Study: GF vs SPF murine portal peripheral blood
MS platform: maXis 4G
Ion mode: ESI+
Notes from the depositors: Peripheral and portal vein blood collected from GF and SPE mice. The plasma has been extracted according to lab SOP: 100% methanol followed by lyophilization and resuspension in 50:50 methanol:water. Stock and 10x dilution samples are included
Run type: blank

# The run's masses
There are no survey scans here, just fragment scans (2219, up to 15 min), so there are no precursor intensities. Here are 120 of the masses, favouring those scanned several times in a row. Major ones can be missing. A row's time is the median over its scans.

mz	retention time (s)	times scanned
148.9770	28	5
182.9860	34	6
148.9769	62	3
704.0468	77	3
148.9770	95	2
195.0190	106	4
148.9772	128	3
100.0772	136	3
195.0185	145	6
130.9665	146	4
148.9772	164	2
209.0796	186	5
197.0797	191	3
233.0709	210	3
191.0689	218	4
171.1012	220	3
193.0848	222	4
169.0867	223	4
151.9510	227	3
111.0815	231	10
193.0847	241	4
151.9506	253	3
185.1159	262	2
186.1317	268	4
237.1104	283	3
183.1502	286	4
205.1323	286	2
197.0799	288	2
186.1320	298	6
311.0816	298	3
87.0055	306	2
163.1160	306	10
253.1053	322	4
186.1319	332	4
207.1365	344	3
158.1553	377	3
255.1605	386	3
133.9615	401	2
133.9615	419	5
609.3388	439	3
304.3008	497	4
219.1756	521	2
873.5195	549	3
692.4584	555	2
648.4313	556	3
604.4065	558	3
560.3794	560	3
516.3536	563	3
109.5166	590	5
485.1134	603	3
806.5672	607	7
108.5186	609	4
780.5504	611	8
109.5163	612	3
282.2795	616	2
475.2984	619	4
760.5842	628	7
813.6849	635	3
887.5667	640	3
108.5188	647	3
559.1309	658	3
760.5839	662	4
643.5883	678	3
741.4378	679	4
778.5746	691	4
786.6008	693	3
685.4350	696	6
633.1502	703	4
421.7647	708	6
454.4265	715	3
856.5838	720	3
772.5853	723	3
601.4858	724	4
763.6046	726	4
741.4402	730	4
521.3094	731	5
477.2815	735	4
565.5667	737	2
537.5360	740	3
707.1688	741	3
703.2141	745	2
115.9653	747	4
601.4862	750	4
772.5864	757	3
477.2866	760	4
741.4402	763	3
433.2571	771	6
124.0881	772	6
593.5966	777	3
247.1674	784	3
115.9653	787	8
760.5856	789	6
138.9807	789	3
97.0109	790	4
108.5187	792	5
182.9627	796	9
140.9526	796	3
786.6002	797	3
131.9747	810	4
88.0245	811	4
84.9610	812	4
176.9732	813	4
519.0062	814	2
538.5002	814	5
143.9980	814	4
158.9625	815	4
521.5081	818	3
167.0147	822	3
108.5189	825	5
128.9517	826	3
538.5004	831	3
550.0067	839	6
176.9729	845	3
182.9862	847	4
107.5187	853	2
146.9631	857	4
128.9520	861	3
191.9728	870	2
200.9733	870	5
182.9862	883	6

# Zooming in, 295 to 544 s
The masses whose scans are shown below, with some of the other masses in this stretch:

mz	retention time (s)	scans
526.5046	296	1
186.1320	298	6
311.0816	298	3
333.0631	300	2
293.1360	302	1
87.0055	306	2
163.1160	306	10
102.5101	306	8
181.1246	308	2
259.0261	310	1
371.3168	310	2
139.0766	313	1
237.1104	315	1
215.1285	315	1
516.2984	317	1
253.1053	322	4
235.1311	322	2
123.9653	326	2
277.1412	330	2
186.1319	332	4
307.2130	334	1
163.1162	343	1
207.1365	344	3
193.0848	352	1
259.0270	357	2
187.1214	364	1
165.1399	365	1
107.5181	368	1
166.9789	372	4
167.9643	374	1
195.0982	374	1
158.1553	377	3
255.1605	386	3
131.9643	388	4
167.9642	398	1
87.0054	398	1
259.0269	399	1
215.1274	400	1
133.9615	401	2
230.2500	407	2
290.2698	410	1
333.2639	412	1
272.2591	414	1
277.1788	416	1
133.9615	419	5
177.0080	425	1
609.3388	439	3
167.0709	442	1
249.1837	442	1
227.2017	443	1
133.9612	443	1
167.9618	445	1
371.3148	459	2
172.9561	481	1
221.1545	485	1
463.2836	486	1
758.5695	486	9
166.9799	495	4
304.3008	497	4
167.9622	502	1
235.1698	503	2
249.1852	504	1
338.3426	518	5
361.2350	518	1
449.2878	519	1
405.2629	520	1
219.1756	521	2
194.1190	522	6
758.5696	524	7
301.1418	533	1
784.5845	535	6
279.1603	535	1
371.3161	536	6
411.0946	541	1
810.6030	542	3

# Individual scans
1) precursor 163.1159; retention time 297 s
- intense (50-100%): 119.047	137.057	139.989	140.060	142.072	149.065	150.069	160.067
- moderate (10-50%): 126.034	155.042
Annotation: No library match. No formula scored well.

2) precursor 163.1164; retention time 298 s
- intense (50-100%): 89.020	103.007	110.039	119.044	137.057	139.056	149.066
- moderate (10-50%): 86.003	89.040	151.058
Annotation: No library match. No formula scored well.

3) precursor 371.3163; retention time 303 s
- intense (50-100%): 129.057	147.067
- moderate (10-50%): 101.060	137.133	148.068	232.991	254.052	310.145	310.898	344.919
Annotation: Ion formula probably C22H43O4+. Some main peaks are unassigned, so the spectrum may be mixed.

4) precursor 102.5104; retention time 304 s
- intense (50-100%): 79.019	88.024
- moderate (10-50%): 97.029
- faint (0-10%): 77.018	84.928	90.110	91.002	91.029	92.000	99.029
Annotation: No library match. No formula scored well.

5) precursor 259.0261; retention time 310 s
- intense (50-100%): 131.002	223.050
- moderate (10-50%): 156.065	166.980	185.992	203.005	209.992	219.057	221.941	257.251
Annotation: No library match. No formula scored well. Losses from the precursor: HCl to 223.050.

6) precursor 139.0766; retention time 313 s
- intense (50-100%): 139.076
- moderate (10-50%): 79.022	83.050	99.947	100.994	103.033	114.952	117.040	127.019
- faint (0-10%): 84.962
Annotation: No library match. No formula scored well.

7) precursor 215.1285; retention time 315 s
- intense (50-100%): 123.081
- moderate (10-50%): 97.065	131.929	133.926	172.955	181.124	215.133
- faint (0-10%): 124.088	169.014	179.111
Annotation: Ion formula probably C11H19O4+.
Peaks:
- 123.081 C8H11O+ loss of C3H8O3
- 97.065 C6H9O+ loss of C5H10O3

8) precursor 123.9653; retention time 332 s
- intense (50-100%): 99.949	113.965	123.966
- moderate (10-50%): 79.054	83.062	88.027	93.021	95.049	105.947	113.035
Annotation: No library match. No formula scored well.

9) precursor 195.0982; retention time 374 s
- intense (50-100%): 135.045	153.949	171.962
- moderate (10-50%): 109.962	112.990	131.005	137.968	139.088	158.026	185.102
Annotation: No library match. No formula scored well.

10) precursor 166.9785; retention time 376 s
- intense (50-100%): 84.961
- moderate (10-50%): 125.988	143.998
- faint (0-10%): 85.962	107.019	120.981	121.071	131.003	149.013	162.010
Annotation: Probably not a sample metabolite as such: iron adduct ion, FeC6H7O2+.

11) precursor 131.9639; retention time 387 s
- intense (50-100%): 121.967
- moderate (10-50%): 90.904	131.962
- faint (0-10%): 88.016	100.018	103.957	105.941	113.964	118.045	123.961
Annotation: Likely inorganic or metal-containing ion.

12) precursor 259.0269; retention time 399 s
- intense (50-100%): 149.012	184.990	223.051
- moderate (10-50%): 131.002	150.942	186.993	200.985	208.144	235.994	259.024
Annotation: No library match. No formula scored well. Losses from the precursor: HCl to 223.051.

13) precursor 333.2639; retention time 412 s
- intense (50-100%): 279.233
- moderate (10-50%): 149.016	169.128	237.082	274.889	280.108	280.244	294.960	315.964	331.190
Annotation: Ion formula probably C18H37O5+. The call may need more than this one scan. Some main peaks are unassigned, so the spectrum may be mixed.

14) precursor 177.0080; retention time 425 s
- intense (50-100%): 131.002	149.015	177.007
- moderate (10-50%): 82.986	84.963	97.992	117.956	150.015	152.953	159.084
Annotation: Likely metal adduct ion. A better scan would help confirm this.

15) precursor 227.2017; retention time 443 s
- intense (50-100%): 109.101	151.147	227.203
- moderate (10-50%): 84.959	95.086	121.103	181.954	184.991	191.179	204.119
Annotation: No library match. No formula scored well.

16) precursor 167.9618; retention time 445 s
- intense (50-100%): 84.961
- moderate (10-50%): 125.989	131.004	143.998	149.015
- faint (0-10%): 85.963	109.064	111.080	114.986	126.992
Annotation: Likely inorganic or metal-containing ion.

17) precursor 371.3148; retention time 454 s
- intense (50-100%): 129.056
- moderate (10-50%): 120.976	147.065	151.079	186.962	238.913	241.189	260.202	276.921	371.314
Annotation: Ion formula probably C22H43O4+. Some main peaks are unassigned, so the spectrum may be mixed.

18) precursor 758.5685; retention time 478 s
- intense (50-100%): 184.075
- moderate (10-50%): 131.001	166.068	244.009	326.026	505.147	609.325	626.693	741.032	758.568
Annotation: Lipid: PC 34:2 (C42H80NO8P, [M+H]+).
Peaks:
- 758.568 C42H81NO8P+ precursor
- 184.075 C5H15NO4P+

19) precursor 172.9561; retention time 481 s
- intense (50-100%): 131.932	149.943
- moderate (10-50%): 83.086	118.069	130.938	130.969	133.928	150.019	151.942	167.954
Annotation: Likely inorganic or metal-containing ion.

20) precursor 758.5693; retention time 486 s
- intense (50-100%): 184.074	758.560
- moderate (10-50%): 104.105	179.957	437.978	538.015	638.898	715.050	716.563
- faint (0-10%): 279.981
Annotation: phosphatidylcholine; PC 34:2; C42H80NO8P; [M+H]+.
Peaks:
- 716.563 C40H79NO7P+ loss of C2H2O
- 184.074 C5H15NO4P+

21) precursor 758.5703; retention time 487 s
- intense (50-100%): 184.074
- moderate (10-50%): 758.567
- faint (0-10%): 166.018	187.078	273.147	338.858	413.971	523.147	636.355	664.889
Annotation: Fragments are those of a phosphatidylcholine. Mass fits PC 34:2, C42H80NO8P, as [M+H]+.
Peaks:
- 758.567 C42H81NO8P+ precursor
- 273.147 C10H26O6P+
- 184.074 C5H15NO4P+

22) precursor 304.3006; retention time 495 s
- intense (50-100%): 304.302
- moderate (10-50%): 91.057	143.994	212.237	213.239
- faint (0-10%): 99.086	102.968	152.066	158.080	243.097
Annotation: Ion formula probably C21H38N+.

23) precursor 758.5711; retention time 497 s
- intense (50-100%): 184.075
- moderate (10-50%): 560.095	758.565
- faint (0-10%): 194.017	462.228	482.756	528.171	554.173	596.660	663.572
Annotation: [M+H]+ of PC 34:2, C42H80NO8P (rule-based lipid annotation).
Peaks:
- 758.565 C42H81NO8P+ precursor
- 462.228 C21H37NO8P+
- 184.075 C5H15NO4P+

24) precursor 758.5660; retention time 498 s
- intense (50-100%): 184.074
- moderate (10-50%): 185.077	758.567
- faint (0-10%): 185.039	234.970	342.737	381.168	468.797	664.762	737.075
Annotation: [M+H]+ of PC 34:2, C42H80NO8P (rule-based lipid annotation).
Peaks:
- 758.567 C42H81NO8P+ precursor
- 184.074 C5H15NO4P+

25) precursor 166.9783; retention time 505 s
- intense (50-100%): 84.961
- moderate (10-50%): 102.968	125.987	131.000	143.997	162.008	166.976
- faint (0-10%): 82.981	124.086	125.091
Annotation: Probably not a sample metabolite as such: iron adduct ion, FeC6H7O2+.

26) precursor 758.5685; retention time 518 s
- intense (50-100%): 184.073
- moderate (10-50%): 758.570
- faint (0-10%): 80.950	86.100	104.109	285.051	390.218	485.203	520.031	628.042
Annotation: phosphatidylcholine; PC 34:2; C42H80NO8P; [M+H]+.
Peaks:
- 758.570 C42H81NO8P+ precursor
- 184.073 C5H15NO4P+

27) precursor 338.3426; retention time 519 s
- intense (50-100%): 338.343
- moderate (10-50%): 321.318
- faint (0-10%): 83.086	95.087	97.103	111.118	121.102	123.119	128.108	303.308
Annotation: Ion C22H44NO+, likely [M+H]+ of C22H43NO; structure open. Class: Fatty Acyls.
Peaks:
- 338.343 C22H44NO+ precursor
- 321.318 C22H41O+ loss of NH3
- 303.308 C22H39+ loss of H2O + NH3
- 128.108 C7H14NO+
- 121.102 C9H13+
- 111.118 C8H15+
- 83.086 C6H11+

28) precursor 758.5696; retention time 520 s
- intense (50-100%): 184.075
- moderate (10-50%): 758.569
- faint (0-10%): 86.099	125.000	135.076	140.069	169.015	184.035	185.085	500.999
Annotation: Level 3: PC 34:2 | C42H80NO8P | [M+H]+.
Peaks:
- 758.569 C42H81NO8P+ precursor
- 184.075 C5H15NO4P+
- 169.015 C7H5O5+
- 125.000 C2H6O4P+

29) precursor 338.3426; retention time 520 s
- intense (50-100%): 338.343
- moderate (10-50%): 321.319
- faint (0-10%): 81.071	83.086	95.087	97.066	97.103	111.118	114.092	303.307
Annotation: Ion C22H44NO+, likely [M+H]+ of C22H43NO; structure open. Class: Fatty Acyls.
Peaks:
- 338.343 C22H44NO+ precursor
- 321.319 C22H41O+ loss of NH3
- 303.307 C22H39+ loss of H2O + NH3
- 114.092 C6H12NO+
- 111.118 C8H15+
- 97.103 C7H13+
- 97.066 C6H9O+
- 95.087 C7H11+
- 83.086 C6H11+
- 81.071 C6H9+

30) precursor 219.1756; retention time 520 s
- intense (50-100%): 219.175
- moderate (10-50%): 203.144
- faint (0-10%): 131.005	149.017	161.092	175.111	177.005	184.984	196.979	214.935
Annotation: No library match. No formula scored well.

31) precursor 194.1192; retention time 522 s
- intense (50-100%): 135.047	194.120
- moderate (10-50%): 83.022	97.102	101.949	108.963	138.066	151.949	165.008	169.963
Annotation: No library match. No formula scored well. Losses from the precursor: C3H9N to 135.047.

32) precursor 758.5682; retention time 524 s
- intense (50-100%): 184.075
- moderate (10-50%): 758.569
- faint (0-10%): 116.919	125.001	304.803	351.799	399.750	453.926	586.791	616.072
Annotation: Level 3: PC 34:2 | C42H80NO8P | [M+H]+.
Peaks:
- 758.569 C42H81NO8P+ precursor
- 184.075 C5H15NO4P+

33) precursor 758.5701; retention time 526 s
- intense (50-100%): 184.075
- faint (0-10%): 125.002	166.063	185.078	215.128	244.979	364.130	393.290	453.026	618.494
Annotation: Fragments are those of a phosphatidylcholine. Mass fits PC 34:2, C42H80NO8P, as [M+H]+. Only the total of carbons and double bonds is known.
Peaks:
- 184.075 C5H15NO4P+

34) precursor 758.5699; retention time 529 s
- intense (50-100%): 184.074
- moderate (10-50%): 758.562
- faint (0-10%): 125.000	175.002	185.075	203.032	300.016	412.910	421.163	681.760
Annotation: PC 34:2, C42H80NO8P, [M+H]+; phosphatidylcholine by its class-specific fragments.
Peaks:
- 184.074 C5H15NO4P+
- 125.000 C2H6O4P+

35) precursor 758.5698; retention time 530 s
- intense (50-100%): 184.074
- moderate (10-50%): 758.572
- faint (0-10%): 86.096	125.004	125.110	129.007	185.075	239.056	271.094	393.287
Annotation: Lipid: PC 34:2 (C42H80NO8P, [M+H]+).
Peaks:
- 758.572 C42H81NO8P+ precursor
- 184.074 C5H15NO4P+

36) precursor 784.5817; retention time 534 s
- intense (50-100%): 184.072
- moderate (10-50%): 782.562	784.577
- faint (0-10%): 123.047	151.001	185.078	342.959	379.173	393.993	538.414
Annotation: Ion formula probably C44H83NO8P+.

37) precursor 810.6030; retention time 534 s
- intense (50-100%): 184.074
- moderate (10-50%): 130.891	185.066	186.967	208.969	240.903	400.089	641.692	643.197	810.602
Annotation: phosphatidylcholine; PC 38:4; C46H84NO8P; [M+H]+.
Peaks:
- 810.602 C46H85NO8P+ precursor
- 184.074 C5H15NO4P+

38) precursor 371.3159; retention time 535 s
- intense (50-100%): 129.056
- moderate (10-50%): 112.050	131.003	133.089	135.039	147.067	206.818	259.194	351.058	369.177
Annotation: Composition C22H43O4+; not identified further.
Peaks:
- 147.067 C6H11O4+
- 129.056 C6H9O3+

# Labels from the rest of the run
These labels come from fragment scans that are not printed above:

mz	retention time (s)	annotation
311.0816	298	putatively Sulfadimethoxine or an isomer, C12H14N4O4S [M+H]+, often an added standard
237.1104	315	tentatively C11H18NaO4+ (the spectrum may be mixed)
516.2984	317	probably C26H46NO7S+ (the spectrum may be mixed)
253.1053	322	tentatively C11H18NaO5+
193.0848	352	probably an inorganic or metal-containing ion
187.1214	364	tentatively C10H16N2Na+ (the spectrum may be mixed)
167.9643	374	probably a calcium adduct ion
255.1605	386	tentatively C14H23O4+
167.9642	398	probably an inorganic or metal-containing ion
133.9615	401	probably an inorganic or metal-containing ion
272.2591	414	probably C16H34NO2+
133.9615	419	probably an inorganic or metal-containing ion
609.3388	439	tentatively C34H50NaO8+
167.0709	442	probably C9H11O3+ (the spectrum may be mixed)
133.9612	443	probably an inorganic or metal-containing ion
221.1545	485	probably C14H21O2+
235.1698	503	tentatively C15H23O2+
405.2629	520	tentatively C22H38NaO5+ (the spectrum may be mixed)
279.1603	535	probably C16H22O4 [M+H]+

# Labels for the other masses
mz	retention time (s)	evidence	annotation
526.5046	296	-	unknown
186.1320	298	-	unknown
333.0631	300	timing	probably [M+Na]+ of the molecule that gives 311.0816 (putatively Sulfadimethoxine or an isomer), often an added standard
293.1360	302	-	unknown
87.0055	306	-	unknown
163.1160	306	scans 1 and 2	unknown
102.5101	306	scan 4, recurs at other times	unknown (perhaps background, or a peak's tail)
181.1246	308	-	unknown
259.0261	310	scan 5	unknown
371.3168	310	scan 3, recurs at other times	tentatively C22H43O4+ (the spectrum may be mixed) (perhaps background, or a peak's tail)
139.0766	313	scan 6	unknown
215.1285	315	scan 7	tentatively C11H19O4+
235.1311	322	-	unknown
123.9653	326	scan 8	unknown
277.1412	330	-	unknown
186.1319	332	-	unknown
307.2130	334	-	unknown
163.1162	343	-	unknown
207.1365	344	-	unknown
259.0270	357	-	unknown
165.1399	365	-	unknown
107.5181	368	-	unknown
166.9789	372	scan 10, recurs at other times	probably an iron adduct ion (perhaps background, or a peak's tail)
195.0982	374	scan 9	unknown
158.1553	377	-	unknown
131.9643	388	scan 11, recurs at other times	probably an inorganic or metal-containing ion (perhaps background, or a peak's tail)
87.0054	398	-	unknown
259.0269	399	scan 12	unknown
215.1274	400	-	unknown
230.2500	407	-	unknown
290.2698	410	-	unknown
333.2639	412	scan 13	tentatively C18H37O5+ (the spectrum may be mixed)
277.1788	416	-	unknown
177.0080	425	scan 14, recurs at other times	probably a metal adduct ion (perhaps background, or a peak's tail)
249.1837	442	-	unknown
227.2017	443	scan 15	unknown
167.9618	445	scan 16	probably an inorganic or metal-containing ion
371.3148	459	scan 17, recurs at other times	tentatively C22H43O4+ (the spectrum may be mixed) (perhaps background, or a peak's tail)
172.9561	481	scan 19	probably an inorganic or metal-containing ion
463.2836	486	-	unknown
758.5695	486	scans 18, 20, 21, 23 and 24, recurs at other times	PC 34:2, C42H80NO8P [M+H]+ (perhaps background, or a peak's tail)
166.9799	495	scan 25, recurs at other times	probably an iron adduct ion (perhaps background, or a peak's tail)
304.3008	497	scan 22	tentatively C21H38N+
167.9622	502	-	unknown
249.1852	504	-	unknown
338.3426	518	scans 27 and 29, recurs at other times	probably C22H43NO [M+H]+ (perhaps background, or a peak's tail)
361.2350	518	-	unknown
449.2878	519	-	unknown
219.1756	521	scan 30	unknown
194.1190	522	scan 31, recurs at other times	unknown (perhaps background, or a peak's tail)
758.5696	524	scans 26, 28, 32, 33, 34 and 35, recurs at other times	PC 34:2, C42H80NO8P [M+H]+ (perhaps background, or a peak's tail)
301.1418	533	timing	probably [M+Na]+ of the molecule that gives 279.1603 (C16H22O4)
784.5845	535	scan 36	tentatively C44H83NO8P+
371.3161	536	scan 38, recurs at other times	C22H43O4+ (perhaps background, or a peak's tail)
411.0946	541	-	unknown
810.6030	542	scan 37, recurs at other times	PC 38:4, C46H84NO8P [M+H]+ (perhaps background, or a peak's tail)

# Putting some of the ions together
- At 298 s, 2 masses probably come from one molecule, putatively Sulfadimethoxine or an isomer (C12H14N4O4S), often an added standard: 311.0816 [M+H]+ and 333.0631 [M+Na]+.
- At 535 s, 2 masses probably come from one molecule, C16H22O4: 279.1603 [M+H]+ and 301.1418 [M+Na]+.